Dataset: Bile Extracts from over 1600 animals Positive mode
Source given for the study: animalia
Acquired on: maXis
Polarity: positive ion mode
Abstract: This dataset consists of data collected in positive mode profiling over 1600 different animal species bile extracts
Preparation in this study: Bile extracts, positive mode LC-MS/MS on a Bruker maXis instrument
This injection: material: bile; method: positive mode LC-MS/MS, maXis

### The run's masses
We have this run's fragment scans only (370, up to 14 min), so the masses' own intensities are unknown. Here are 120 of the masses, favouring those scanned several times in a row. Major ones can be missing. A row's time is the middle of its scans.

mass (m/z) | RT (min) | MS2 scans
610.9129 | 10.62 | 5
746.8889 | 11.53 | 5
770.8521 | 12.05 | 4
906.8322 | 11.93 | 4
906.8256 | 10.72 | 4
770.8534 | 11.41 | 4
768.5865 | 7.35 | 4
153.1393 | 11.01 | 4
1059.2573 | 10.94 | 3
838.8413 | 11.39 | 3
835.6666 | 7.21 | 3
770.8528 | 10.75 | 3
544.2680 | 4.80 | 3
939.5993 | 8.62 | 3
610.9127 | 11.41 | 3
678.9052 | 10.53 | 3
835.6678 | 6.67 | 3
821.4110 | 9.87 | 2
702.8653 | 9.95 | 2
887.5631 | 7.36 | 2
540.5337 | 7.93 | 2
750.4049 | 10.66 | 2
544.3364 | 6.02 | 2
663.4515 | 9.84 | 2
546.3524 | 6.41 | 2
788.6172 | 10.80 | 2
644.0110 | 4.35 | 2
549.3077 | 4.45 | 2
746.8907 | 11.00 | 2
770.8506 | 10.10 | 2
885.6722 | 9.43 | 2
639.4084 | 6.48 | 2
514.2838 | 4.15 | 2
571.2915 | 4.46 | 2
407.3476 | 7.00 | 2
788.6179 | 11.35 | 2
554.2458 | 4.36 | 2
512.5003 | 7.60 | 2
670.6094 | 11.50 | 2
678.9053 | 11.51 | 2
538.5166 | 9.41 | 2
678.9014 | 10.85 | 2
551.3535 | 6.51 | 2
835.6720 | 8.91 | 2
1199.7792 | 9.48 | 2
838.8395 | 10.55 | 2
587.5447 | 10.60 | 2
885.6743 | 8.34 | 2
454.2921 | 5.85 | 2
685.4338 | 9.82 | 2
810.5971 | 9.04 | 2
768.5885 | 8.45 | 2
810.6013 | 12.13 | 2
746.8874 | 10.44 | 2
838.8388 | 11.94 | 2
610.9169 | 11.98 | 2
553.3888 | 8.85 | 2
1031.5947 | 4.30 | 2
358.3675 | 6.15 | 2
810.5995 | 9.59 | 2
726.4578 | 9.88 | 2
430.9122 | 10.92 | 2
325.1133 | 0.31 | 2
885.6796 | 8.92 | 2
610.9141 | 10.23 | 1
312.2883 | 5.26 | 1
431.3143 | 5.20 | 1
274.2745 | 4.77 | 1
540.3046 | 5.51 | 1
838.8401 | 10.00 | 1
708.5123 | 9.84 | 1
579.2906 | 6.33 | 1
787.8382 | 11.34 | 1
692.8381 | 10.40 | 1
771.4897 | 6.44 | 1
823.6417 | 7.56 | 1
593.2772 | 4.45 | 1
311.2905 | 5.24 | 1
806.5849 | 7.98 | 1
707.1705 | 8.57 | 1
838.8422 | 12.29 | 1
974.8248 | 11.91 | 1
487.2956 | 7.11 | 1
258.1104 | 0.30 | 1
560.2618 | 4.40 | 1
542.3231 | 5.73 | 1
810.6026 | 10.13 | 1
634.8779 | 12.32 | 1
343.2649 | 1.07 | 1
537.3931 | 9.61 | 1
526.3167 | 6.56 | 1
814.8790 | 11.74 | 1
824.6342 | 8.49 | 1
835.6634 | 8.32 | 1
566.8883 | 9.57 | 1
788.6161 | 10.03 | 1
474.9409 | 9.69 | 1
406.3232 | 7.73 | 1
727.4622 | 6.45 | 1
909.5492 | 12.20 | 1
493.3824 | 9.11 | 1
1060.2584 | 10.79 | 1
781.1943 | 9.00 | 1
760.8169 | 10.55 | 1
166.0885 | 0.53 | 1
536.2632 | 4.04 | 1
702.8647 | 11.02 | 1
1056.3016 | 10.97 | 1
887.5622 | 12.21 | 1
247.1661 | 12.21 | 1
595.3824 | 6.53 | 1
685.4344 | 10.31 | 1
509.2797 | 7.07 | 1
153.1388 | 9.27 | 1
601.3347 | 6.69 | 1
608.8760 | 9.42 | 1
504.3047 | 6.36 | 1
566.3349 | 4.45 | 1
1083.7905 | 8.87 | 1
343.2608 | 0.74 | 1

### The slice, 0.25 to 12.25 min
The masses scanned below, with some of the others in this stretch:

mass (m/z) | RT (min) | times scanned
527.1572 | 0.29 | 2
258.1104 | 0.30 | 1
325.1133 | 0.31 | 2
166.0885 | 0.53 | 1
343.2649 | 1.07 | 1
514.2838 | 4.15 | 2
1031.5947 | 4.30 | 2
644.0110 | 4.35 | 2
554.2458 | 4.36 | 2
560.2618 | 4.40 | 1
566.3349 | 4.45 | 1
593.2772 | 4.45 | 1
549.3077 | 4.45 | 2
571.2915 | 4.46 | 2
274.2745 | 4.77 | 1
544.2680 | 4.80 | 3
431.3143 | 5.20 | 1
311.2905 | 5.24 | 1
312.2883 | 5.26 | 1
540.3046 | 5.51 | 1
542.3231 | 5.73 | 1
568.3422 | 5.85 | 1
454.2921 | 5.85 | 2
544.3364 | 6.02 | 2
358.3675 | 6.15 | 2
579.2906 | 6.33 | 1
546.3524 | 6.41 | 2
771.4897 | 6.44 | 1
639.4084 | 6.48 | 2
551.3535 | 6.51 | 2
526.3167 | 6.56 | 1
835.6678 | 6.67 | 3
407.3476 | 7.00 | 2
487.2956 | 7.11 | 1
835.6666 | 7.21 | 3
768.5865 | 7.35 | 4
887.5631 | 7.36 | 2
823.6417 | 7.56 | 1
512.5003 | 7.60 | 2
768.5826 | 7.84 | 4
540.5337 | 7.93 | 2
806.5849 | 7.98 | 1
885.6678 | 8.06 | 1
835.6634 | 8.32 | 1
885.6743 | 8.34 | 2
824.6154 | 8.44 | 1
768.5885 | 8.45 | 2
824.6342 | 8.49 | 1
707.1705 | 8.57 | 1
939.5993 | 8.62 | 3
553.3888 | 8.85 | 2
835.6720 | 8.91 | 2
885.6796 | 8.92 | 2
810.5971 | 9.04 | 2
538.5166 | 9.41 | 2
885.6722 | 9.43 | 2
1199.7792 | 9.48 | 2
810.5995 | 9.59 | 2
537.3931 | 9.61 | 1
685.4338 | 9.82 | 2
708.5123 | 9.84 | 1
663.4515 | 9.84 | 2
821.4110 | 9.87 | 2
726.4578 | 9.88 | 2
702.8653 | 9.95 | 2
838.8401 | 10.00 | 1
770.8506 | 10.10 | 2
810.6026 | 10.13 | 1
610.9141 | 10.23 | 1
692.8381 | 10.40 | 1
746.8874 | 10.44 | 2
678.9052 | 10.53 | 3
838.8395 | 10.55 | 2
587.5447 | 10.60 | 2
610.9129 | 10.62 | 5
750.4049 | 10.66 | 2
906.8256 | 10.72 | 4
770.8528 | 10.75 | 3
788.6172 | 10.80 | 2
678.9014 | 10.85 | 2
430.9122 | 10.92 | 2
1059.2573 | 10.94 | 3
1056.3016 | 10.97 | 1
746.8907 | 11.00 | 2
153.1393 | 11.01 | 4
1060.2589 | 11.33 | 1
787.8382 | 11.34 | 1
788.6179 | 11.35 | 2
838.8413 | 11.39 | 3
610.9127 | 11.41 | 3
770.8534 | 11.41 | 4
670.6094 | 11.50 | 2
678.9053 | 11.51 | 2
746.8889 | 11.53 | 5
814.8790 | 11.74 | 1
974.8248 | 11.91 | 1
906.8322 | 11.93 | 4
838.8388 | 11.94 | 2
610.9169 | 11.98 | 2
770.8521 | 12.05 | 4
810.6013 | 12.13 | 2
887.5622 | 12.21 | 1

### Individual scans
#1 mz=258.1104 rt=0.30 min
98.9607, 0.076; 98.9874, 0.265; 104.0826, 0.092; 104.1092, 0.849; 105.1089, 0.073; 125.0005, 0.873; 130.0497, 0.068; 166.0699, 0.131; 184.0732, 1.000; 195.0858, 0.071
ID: Composition C8H21NO6P+; not identified further. A better scan would help confirm this. Confidence 0.97.
Assigned peaks:
  125.0005 = C2H6O4P+
  130.0497 = C5H8NO3+
  184.0732 = C5H15NO4P+

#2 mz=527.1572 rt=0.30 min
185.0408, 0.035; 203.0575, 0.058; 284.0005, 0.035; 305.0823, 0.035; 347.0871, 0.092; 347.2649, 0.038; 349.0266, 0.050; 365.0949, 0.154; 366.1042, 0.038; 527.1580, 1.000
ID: Ion formula probably C18H32NaO16+.

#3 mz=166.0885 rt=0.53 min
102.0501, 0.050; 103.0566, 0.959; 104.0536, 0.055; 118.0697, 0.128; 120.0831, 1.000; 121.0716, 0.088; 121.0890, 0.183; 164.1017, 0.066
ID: Losses from the precursor: CH2O2 to 120.0831. Candidate ion formulas, none certain: C6H16NO2S+, score 0.78. If right, neutral C6H15NO2S, [M+H]+. Assuming C6H16NO2S+: assigned ions: 120.0831 C5H14NS+, 118.0697 C5H12NS+, 104.0536 C4H10NS+, 103.0566 C5H11S+. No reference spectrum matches.

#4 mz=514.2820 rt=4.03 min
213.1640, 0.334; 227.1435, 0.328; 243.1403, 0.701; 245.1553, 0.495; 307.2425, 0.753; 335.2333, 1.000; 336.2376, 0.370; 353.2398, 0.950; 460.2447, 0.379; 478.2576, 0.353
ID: [M+H]+ of C26H43NO7S; best candidate, uncertain: CC(CCC(=O)NCCS(=O)(=O)O)C1CCC2C3C(O)CC4CC(O)CCC4(C)C3CC(=O)C12C. Confidence 0.65. Likely class: Steroids and steroid derivatives.
Structure candidates for C26H43NO7S [M+H]+, most likely first:
  CC(CCC(=O)NCCS(=O)(=O)O)C1CCC2C3C(O)CC4CC(O)CCC4(C)C3CC(=O)C12C, p=0.65
  not listed, p=0.35
Assigned peaks:
  213.1640 = C16H21+
  227.1435 = C16H19O+
  243.1403 = C13H23O2S+
  335.2333 = C24H31O+
  478.2576 = C26H40NO5S+

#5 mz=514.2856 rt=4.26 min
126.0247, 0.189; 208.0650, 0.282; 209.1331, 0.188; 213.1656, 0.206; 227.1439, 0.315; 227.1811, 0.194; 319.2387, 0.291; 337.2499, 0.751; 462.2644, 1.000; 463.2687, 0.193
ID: Composition C26H44NO7S+; not identified further. Confidence 0.97. Likely class: Steroids and steroid derivatives.
Assigned peaks:
  208.0650 = C7H14NO4S+
  209.1331 = C16H17+
  213.1656 = C13H25S+
  319.2387 = C24H31+
  337.2499 = C24H33O+

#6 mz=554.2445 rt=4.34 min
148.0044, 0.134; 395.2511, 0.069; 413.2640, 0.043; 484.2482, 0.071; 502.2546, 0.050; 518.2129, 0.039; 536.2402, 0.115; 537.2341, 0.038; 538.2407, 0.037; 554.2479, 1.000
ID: No formula scored well. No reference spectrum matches.

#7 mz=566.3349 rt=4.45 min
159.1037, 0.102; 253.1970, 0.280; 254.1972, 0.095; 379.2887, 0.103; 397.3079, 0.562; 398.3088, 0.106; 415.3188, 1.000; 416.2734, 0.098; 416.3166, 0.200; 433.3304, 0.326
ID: Ion C27H52NO9S+, likely [M+NH4]+ of C27H48O9S; structure open.

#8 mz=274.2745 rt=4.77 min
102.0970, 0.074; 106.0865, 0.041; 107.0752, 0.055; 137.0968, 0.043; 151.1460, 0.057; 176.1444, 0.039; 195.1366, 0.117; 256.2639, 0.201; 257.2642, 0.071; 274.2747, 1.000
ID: Ion formula probably C16H36NO2+. A better scan would help confirm this.

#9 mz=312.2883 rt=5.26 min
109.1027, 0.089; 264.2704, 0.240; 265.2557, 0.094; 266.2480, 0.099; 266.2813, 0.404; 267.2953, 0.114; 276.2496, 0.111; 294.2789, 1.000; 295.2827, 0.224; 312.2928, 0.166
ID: Composition C19H38NO2+; not identified further. A better scan would help confirm this. Confidence 0.98.
Assigned peaks:
  264.2704 = C18H34N+
  266.2480 = C17H32NO+
  266.2813 = C18H36N+
  294.2789 = C19H36NO+
  312.2928 = precursor

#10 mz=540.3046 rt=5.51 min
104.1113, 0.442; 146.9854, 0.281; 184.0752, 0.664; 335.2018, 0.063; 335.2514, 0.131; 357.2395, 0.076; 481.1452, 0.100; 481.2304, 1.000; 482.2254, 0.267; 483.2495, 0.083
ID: Likely the lipid LPC 18:3 (C26H48NO7P, [M+Na]+). A better scan would help confirm this. Confidence 0.84.
Assigned peaks:
  146.9854 = C4H4O4P+
  184.0752 = C12H10NO+
  335.2018 = C23H27O2+
  481.2304 = C23H39NaO7P+
  482.2254 = C22H38NNaO7P+
  483.2495 = C23H41NaO7P+

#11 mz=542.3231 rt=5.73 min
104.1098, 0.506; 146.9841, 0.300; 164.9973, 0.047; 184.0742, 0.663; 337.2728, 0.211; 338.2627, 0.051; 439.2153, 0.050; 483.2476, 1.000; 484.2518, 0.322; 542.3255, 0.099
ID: Ion C26H50NNaO7P+, likely [M+Na]+ of C26H50NO7P; structure open. Confidence 0.95.
Assigned peaks:
  146.9841 = C4H4O4P+
  483.2476 = C23H41NaO7P+
  542.3255 = precursor

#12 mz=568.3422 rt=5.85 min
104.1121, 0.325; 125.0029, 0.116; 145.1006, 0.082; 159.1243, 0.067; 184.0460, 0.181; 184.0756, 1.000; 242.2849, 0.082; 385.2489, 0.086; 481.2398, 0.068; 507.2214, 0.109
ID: A weak lead: LPC 22:6, C30H50NO7P, [M+H]+. Confidence 0.51.
Assigned peaks:
  145.1006 = C11H13+
  184.0756 = C12H10NO+
  242.2849 = C16H36N+

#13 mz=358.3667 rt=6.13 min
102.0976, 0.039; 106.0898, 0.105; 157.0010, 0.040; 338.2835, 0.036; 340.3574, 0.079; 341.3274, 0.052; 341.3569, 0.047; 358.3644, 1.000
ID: Ion C22H48NO2+, likely [M+H]+ of C22H47NO2; structure open.

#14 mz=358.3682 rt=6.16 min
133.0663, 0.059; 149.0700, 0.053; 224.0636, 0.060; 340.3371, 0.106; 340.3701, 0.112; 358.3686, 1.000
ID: Ion formula probably C22H48NO2+. A better scan would help confirm this.

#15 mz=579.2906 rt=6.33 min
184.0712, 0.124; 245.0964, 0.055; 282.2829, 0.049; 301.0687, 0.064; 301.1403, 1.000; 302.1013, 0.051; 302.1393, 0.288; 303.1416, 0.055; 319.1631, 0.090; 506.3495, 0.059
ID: Ion formula probably C32H44NaO8+. Confidence 0.86.
Assigned peaks:
  245.0964 = C18H13O+

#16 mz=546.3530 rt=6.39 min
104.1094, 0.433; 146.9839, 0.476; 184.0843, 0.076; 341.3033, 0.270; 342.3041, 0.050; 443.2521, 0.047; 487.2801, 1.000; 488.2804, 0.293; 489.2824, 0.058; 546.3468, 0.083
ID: A weak lead: LPC 18:0, C26H54NO7P, [M+Na]+. Confidence 0.54.
Assigned peaks:
  146.9839 = C4H4O4P+
  341.3033 = C21H41O3+
  443.2521 = C21H41NaO6P+
  487.2801 = C23H45NaO7P+
  546.3468 = precursor

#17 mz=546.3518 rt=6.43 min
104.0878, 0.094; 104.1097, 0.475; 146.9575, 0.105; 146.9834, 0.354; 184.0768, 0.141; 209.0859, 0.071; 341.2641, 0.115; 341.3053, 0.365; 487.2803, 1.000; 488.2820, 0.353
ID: A weak lead: LPC 18:0, C26H54NO7P, [M+Na]+. Confidence 0.53.
Assigned peaks:
  146.9834 = C4H4O4P+
  184.0768 = C12H10NO+
  341.2641 = C18H38NaO4+
  341.3053 = C21H41O3+
  487.2803 = C23H45NaO7P+

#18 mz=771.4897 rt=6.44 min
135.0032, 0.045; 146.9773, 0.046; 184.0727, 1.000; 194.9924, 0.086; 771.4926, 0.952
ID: A weak lead: PS 34:5, C40H68NO10P, [M+NH4]+. Confidence 0.57.
Assigned peaks:
  135.0032 = C2H3N2O5+
  184.0727 = C5H15NO4P+
  771.4926 = precursor

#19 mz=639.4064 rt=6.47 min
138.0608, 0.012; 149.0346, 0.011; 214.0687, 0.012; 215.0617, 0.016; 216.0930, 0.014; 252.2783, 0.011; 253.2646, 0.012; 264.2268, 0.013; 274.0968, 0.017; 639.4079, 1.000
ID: Ion formula probably C33H60NaO10+. Another ion of the same compound would help confirm this.

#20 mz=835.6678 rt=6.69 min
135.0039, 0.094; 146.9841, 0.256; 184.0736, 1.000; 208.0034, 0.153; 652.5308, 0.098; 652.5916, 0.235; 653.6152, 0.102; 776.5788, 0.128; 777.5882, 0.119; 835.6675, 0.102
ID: Ion C49H92N2O6P+, likely [M+H]+ of C49H91N2O6P; structure open. Confidence 0.76. Likely class: Sphingolipids.
Assigned peaks:
  146.9841 = C4H4O4P+
  184.0736 = C5H15NO4P+
  777.5882 = C45H82N2O6P+
  835.6675 = precursor

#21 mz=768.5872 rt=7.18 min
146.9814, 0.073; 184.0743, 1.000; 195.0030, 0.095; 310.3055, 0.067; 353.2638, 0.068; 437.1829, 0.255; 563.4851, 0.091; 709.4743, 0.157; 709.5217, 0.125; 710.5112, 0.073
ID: Ion formula probably C44H83NO7P+. Confidence 0.76. Likely class: Glycerophospholipids.
Assigned peaks:
  709.5217 = C41H74O7P+
  710.5112 = C40H73NO7P+

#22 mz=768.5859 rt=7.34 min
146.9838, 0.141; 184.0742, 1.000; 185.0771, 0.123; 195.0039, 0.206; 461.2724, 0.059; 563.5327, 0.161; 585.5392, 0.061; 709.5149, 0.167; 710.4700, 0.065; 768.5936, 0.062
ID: A weak lead: PC O-36:4, C44H82NO7P, [M+H]+. A better scan would help confirm this. Confidence 0.70.
Assigned peaks:
  146.9838 = C4H4O4P+
  195.0039 = C5H8O6P+
  709.5149 = C41H74O7P+
  768.5936 = precursor

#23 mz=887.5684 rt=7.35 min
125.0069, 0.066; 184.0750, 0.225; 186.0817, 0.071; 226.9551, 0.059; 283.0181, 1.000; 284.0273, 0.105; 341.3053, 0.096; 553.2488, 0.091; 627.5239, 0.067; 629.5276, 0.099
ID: A weak lead: PI 36:1, C45H85O13P, [M+Na]+. A better scan would help confirm this. Confidence 0.68.
Assigned peaks:
  226.9551 = C2H5NaO9P+
  341.3053 = C21H41O3+

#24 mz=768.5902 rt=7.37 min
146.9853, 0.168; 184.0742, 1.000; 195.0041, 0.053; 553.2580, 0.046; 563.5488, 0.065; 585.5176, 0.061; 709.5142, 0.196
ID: Likely the lipid PC O-36:4 (C44H82NO7P, [M+H]+). A better scan would help confirm this. Confidence 0.71.
Assigned peaks:
  146.9853 = C4H4O4P+
  195.0041 = C5H8O6P+
  563.5488 = C41H71+
  709.5142 = C41H74O7P+

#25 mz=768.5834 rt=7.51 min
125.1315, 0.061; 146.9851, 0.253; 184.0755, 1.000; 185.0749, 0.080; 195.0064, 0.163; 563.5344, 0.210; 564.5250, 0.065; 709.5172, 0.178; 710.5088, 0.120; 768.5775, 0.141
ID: Likely the lipid PC O-36:4 (C44H82NO7P, [M+H]+). Confidence 0.76.
Assigned peaks:
  125.1315 = C9H17+
  146.9851 = C4H4O4P+
  184.0755 = C12H10NO+
  709.5172 = C41H74O7P+
  710.5088 = C40H73NO7P+

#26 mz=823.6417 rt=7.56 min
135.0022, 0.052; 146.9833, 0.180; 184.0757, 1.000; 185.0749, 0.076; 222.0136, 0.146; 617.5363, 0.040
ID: A weak lead: SM 43:5;O2, C48H89N2O6P, [M+H]+. What was isolated is the M+2 isotope of that ion. Confidence 0.52.

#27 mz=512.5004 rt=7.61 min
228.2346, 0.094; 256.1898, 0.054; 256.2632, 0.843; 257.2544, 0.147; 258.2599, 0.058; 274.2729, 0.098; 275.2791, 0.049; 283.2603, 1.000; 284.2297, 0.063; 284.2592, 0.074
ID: Composition C32H66NO3+; not identified further. A better scan would help confirm this. Confidence 0.97.
Assigned peaks:
  256.2632 = C16H34NO+
  274.2729 = C16H36NO2+
  283.2603 = C18H35O2+
  284.2592 = C17H34NO2+

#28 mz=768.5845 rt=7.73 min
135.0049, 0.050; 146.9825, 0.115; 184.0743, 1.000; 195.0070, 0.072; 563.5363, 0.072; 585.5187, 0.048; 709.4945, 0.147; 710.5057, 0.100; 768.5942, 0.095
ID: Ion formula probably C44H83NO7P+. Confidence 0.59.
Assigned peaks:
  146.9825 = C4H4O4P+
  563.5363 = C37H71O3+
  710.5057 = C40H73NO7P+
  768.5942 = precursor

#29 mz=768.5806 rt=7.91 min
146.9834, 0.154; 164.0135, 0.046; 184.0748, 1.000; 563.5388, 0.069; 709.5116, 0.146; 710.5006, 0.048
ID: Ion C44H83NO7P+, likely [M+H]+ of C44H82NO7P; structure open. Confidence 0.75. Likely class: Glycerophospholipids. A better scan would help confirm this.
Assigned peaks:
  146.9834 = C4H4O4P+
  563.5388 = C37H71O3+
  709.5116 = C41H74O7P+

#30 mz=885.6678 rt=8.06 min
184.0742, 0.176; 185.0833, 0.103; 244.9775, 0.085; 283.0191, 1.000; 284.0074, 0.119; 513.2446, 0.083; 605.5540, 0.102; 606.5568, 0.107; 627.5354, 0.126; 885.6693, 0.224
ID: [2M+Na]+ of C27H45NO3; a weak lead is N-Stearoyl phenylalanine, CCCCCCCCCCCCCCCCCC(=O)NC(Cc1ccccc1)C(=O)O or something close to it. Another ion of the same compound would help confirm this. Confidence 0.54.
Assigned peaks:
  283.0191 = C13H8NaO6+
  885.6693 = precursor

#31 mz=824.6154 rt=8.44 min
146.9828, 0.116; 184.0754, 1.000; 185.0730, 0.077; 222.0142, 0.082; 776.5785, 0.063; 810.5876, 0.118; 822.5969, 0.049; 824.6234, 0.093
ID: Ion C47H87NO8P+, likely [M+H]+ of C47H86NO8P; structure open. Confidence 0.98. Likely class: Glycerophospholipids.
Assigned peaks:
  146.9828 = C4H4O4P+
  184.0754 = C12H10NO+
  222.0142 = C6H9NO6P+
  824.6234 = precursor

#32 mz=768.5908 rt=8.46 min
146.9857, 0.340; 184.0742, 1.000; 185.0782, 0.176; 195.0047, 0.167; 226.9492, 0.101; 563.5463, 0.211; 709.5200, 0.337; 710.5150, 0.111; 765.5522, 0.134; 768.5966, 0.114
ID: A weak lead: PC O-36:4, C44H82NO7P, [M+H]+. A better scan would help confirm this. Confidence 0.70.
Assigned peaks:
  195.0047 = C5H8O6P+
  709.5200 = C41H74O7P+
  710.5150 = C40H73NO7P+
  768.5966 = precursor

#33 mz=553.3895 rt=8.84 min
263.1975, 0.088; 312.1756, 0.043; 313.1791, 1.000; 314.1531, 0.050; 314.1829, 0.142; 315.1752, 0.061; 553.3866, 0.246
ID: Ion C30H58NaO5S+, likely [M+Na]+ of C30H58O5S; structure open. Confidence 0.70.
Structure candidates for C30H58O5S [M+Na]+, most likely first:
  Didodecyl 3,3'-sulphinylbispropionate, CCCCCCCCCCCCOC(=O)CC[S+]([O-])CCC(=O)OCCCCCCCCCCCC, p=0.37
  not listed, p=0.63
Assigned peaks:
  263.1975 = C15H28NaO2+
  313.1791 = C15H30NaO3S+
  553.3866 = precursor

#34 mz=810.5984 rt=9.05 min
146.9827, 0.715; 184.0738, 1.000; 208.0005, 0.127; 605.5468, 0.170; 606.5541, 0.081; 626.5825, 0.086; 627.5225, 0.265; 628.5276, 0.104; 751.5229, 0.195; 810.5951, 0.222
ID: [M+H]+ of PC 38:4, C46H84NO8P. A better scan would help confirm this. Confidence 0.90.
Assigned peaks:
  146.9827 = C4H4O4P+
  208.0005 = C5H7NO6P+
  751.5229 = C43H76O8P+
  810.5951 = precursor

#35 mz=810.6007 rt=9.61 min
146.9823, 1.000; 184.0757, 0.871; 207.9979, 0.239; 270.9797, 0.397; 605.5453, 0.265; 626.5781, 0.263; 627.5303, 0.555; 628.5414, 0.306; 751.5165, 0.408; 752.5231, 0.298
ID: Ion formula probably C46H85NO8P+. Confidence 0.76. Likely class: Glycerophospholipids.
Assigned peaks:
  184.0757 = C12H10NO+
  752.5231 = C42H75NO8P+

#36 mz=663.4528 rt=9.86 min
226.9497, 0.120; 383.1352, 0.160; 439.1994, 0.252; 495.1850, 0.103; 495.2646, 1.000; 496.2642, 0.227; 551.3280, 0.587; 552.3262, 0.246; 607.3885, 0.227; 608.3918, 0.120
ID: [M+H]+ of C42H63O4P, probably Tris(2,4-di-tert-butylphenyl)phosphate, CC(C)(C)c1ccc(OP(=O)(Oc2ccc(C(C)(C)C)cc2C(C)(C)C)Oc2ccc(C(C)(C)C)cc2C(C)(C)C)c(C(C)(C)C)c1. Confidence 0.82. Likely class: Organic phosphoric acids and derivatives.
Structure candidates for C42H63O4P [M+H]+, most likely first:
  Tris(2,4-di-tert-butylphenyl)phosphate, CC(C)(C)c1ccc(OP(=O)(Oc2ccc(C(C)(C)C)cc2C(C)(C)C)Oc2ccc(C(C)(C)C)cc2C(C)(C)C)c(C(C)(C)C)c1, p=0.82
  not listed, p=0.18
Assigned peaks:
  439.1994 = C26H32O4P+
  495.2646 = C30H40O4P+
  551.3280 = C34H48O4P+
  607.3885 = C38H56O4P+

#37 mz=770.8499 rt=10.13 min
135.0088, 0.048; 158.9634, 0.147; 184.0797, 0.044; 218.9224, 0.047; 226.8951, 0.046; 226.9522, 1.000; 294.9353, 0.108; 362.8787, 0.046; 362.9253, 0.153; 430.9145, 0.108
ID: Likely salt cluster ion. Confidence 0.90.

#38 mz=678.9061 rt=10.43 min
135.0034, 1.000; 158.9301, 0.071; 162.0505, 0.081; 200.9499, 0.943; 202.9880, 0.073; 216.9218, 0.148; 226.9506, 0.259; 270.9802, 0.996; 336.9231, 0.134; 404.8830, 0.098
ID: Likely inorganic or metal-containing ion. Confidence 0.80.

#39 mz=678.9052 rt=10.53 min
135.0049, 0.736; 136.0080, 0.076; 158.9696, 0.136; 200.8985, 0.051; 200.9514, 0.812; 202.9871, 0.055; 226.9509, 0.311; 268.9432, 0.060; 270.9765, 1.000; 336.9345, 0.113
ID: Likely inorganic or metal-containing ion. Confidence 0.80.

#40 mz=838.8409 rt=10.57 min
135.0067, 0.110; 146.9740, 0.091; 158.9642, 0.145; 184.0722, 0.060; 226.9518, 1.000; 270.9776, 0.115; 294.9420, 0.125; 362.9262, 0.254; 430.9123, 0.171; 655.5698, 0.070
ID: Likely salt cluster ion. Confidence 0.71.

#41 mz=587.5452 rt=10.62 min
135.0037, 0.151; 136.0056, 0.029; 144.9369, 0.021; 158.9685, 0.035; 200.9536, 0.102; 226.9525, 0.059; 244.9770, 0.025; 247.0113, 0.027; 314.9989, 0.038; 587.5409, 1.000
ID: Likely inorganic or metal-containing ion. A better scan would help confirm this. Confidence 0.78.

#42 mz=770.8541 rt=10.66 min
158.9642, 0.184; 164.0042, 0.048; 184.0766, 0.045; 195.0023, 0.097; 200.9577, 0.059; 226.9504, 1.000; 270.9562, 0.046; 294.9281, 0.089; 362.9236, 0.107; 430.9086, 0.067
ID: Likely salt cluster ion. A better scan would help confirm this. Confidence 0.88.

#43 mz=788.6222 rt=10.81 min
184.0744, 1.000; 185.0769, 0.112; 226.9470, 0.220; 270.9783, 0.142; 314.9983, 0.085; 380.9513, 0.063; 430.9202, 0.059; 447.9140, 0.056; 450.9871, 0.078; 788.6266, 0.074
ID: Ion C44H87NO8P+, likely [M+H]+ of C44H86NO8P; structure open. Confidence 0.90. Likely class: Glycerophospholipids. A better scan would help confirm this.

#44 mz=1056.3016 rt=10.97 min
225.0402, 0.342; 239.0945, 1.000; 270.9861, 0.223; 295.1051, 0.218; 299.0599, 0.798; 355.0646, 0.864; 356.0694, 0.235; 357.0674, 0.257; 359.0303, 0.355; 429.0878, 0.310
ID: Likely siloxane background ion. Confidence 0.95.

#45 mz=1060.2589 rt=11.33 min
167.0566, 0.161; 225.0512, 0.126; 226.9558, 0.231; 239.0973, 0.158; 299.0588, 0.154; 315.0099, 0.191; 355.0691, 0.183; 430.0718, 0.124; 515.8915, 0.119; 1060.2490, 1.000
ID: Likely siloxane background ion. A better scan would help confirm this. Confidence 0.93.

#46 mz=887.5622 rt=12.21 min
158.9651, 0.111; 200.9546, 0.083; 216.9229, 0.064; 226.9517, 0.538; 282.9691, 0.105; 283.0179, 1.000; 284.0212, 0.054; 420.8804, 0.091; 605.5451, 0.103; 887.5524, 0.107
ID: Likely the lipid PI 36:1 (C45H85O13P, [M+Na]+). Confidence 0.76.
Assigned peaks:
  200.9546 = C4H3NaO6P+
  283.0179 = C6H13NaO9P+
  887.5524 = precursor

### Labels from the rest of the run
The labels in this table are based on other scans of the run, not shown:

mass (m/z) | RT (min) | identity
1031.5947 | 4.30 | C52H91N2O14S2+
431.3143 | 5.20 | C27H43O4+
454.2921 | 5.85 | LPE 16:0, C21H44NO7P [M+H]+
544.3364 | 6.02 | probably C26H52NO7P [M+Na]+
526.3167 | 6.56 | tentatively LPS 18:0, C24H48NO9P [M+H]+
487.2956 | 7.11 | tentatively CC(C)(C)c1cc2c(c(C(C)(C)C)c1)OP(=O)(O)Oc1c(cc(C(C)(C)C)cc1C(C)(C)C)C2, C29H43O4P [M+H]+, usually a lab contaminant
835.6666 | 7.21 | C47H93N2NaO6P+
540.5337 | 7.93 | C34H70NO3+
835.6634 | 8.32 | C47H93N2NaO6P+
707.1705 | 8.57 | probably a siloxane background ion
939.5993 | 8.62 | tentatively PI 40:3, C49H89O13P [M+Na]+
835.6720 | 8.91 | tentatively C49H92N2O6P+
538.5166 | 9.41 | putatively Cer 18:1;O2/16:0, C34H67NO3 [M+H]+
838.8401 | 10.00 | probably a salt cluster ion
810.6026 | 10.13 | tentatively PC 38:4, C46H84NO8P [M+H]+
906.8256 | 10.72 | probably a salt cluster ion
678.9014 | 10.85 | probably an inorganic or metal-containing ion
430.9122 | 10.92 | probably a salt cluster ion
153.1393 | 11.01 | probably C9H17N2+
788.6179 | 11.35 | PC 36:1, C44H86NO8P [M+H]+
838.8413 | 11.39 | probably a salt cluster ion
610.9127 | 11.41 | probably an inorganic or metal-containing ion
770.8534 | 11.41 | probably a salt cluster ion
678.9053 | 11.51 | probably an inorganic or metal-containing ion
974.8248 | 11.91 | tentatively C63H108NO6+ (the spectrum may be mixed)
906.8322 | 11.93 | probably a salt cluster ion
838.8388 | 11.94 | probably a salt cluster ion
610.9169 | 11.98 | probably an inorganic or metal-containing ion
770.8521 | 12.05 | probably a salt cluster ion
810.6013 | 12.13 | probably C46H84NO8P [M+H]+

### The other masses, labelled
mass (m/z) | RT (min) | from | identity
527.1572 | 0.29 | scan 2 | tentatively C18H32NaO16+
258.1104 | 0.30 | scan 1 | probably C8H21NO6P+
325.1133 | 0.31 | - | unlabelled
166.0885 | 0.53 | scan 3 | unlabelled
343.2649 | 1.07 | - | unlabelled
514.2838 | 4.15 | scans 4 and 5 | tentatively CC(CCC(=O)NCCS(=O)(=O)O)C1CCC2C3C(O)CC4CC(O)CCC4(C)C3CC(=O)C12C, C26H43NO7S [M+H]+
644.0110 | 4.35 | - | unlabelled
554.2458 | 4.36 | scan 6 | unlabelled
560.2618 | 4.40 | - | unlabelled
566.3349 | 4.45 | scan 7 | probably C27H48O9S [M+NH4]+
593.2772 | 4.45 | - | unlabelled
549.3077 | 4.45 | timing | probably [M+H]+ of the molecule that gives 566.3349 (C27H48O9S)
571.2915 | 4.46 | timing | probably [M+Na]+ of the molecule that gives 566.3349 (C27H48O9S)
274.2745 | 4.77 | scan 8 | tentatively C16H36NO2+
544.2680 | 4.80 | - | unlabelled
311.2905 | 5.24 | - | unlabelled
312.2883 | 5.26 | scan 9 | probably C19H38NO2+
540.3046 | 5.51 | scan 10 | likely LPC 18:3, C26H48NO7P [M+Na]+
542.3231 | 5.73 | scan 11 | probably C26H50NO7P [M+Na]+
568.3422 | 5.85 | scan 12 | tentatively LPC 22:6, C30H50NO7P [M+H]+
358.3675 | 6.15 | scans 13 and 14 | probably C22H47NO2 [M+H]+
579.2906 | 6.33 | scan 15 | tentatively C32H44NaO8+
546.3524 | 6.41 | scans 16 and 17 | tentatively LPC 18:0, C26H54NO7P [M+Na]+
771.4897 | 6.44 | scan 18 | tentatively PS 34:5, C40H68NO10P [M+NH4]+
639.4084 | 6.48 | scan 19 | tentatively C33H60NaO10+
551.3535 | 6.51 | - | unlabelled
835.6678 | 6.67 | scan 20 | probably C49H91N2O6P [M+H]+
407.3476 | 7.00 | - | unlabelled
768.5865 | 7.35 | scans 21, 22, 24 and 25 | likely PC O-36:4, C44H82NO7P [M+H]+
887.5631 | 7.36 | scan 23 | tentatively PI 36:1, C45H85O13P [M+Na]+
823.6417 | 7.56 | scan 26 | perhaps an isotope peak of C48H90N2O6P+
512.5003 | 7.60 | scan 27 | probably C32H66NO3+
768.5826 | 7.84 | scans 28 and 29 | probably C44H82NO7P [M+H]+
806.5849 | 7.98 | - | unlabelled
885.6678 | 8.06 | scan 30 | tentatively N-Stearoyl phenylalanine or an isomer, C27H45NO3 [2M+Na]+
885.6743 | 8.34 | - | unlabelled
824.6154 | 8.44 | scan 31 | probably C47H86NO8P [M+H]+
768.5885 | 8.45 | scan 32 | tentatively PC O-36:4, C44H82NO7P [M+H]+
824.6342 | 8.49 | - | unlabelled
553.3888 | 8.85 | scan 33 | probably C30H58O5S [M+Na]+
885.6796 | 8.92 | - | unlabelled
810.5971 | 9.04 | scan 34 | likely PC 38:4, C46H84NO8P [M+H]+
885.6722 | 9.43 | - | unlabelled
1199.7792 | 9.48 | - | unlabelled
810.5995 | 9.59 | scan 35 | tentatively C46H85NO8P+
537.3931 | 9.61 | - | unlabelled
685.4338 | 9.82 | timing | probably [M+Na]+ of the molecule that gives 663.4515 (likely Tris(2,4-di-tert-butylphenyl)phosphate), usually a lab contaminant
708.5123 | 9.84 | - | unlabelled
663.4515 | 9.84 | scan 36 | likely Tris(2,4-di-tert-butylphenyl)phosphate, C42H63O4P [M+H]+, usually a lab contaminant
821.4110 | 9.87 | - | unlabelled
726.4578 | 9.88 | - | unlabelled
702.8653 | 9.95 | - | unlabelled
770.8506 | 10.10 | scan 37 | probably a salt cluster ion
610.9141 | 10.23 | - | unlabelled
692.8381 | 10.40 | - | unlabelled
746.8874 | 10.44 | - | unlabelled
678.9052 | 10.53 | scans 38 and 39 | probably an inorganic or metal-containing ion
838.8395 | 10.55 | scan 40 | probably a salt cluster ion
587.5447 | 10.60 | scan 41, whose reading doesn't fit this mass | unlabelled
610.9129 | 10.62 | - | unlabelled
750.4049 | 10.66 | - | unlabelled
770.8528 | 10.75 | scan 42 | probably a salt cluster ion
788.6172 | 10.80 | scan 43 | probably C44H86NO8P [M+H]+
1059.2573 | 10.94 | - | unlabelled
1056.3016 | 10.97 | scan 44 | probably a siloxane background ion
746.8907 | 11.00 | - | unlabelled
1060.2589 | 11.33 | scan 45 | probably a siloxane background ion
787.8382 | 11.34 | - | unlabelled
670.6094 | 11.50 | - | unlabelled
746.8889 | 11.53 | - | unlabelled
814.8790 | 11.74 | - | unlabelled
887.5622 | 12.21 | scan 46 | likely PI 36:1, C45H85O13P [M+Na]+

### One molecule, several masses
- At 4.45 min, 3 masses probably come from one molecule, C27H48O9S: 566.3349 [M+NH4]+, 549.3077 [M+H]+ and 571.2915 [M+Na]+.
- At 9.84 min, 2 masses probably come from one molecule, likely Tris(2,4-di-tert-butylphenyl)phosphate (C42H63O4P), usually a lab contaminant: 663.4515 [M+H]+ and 685.4338 [M+Na]+.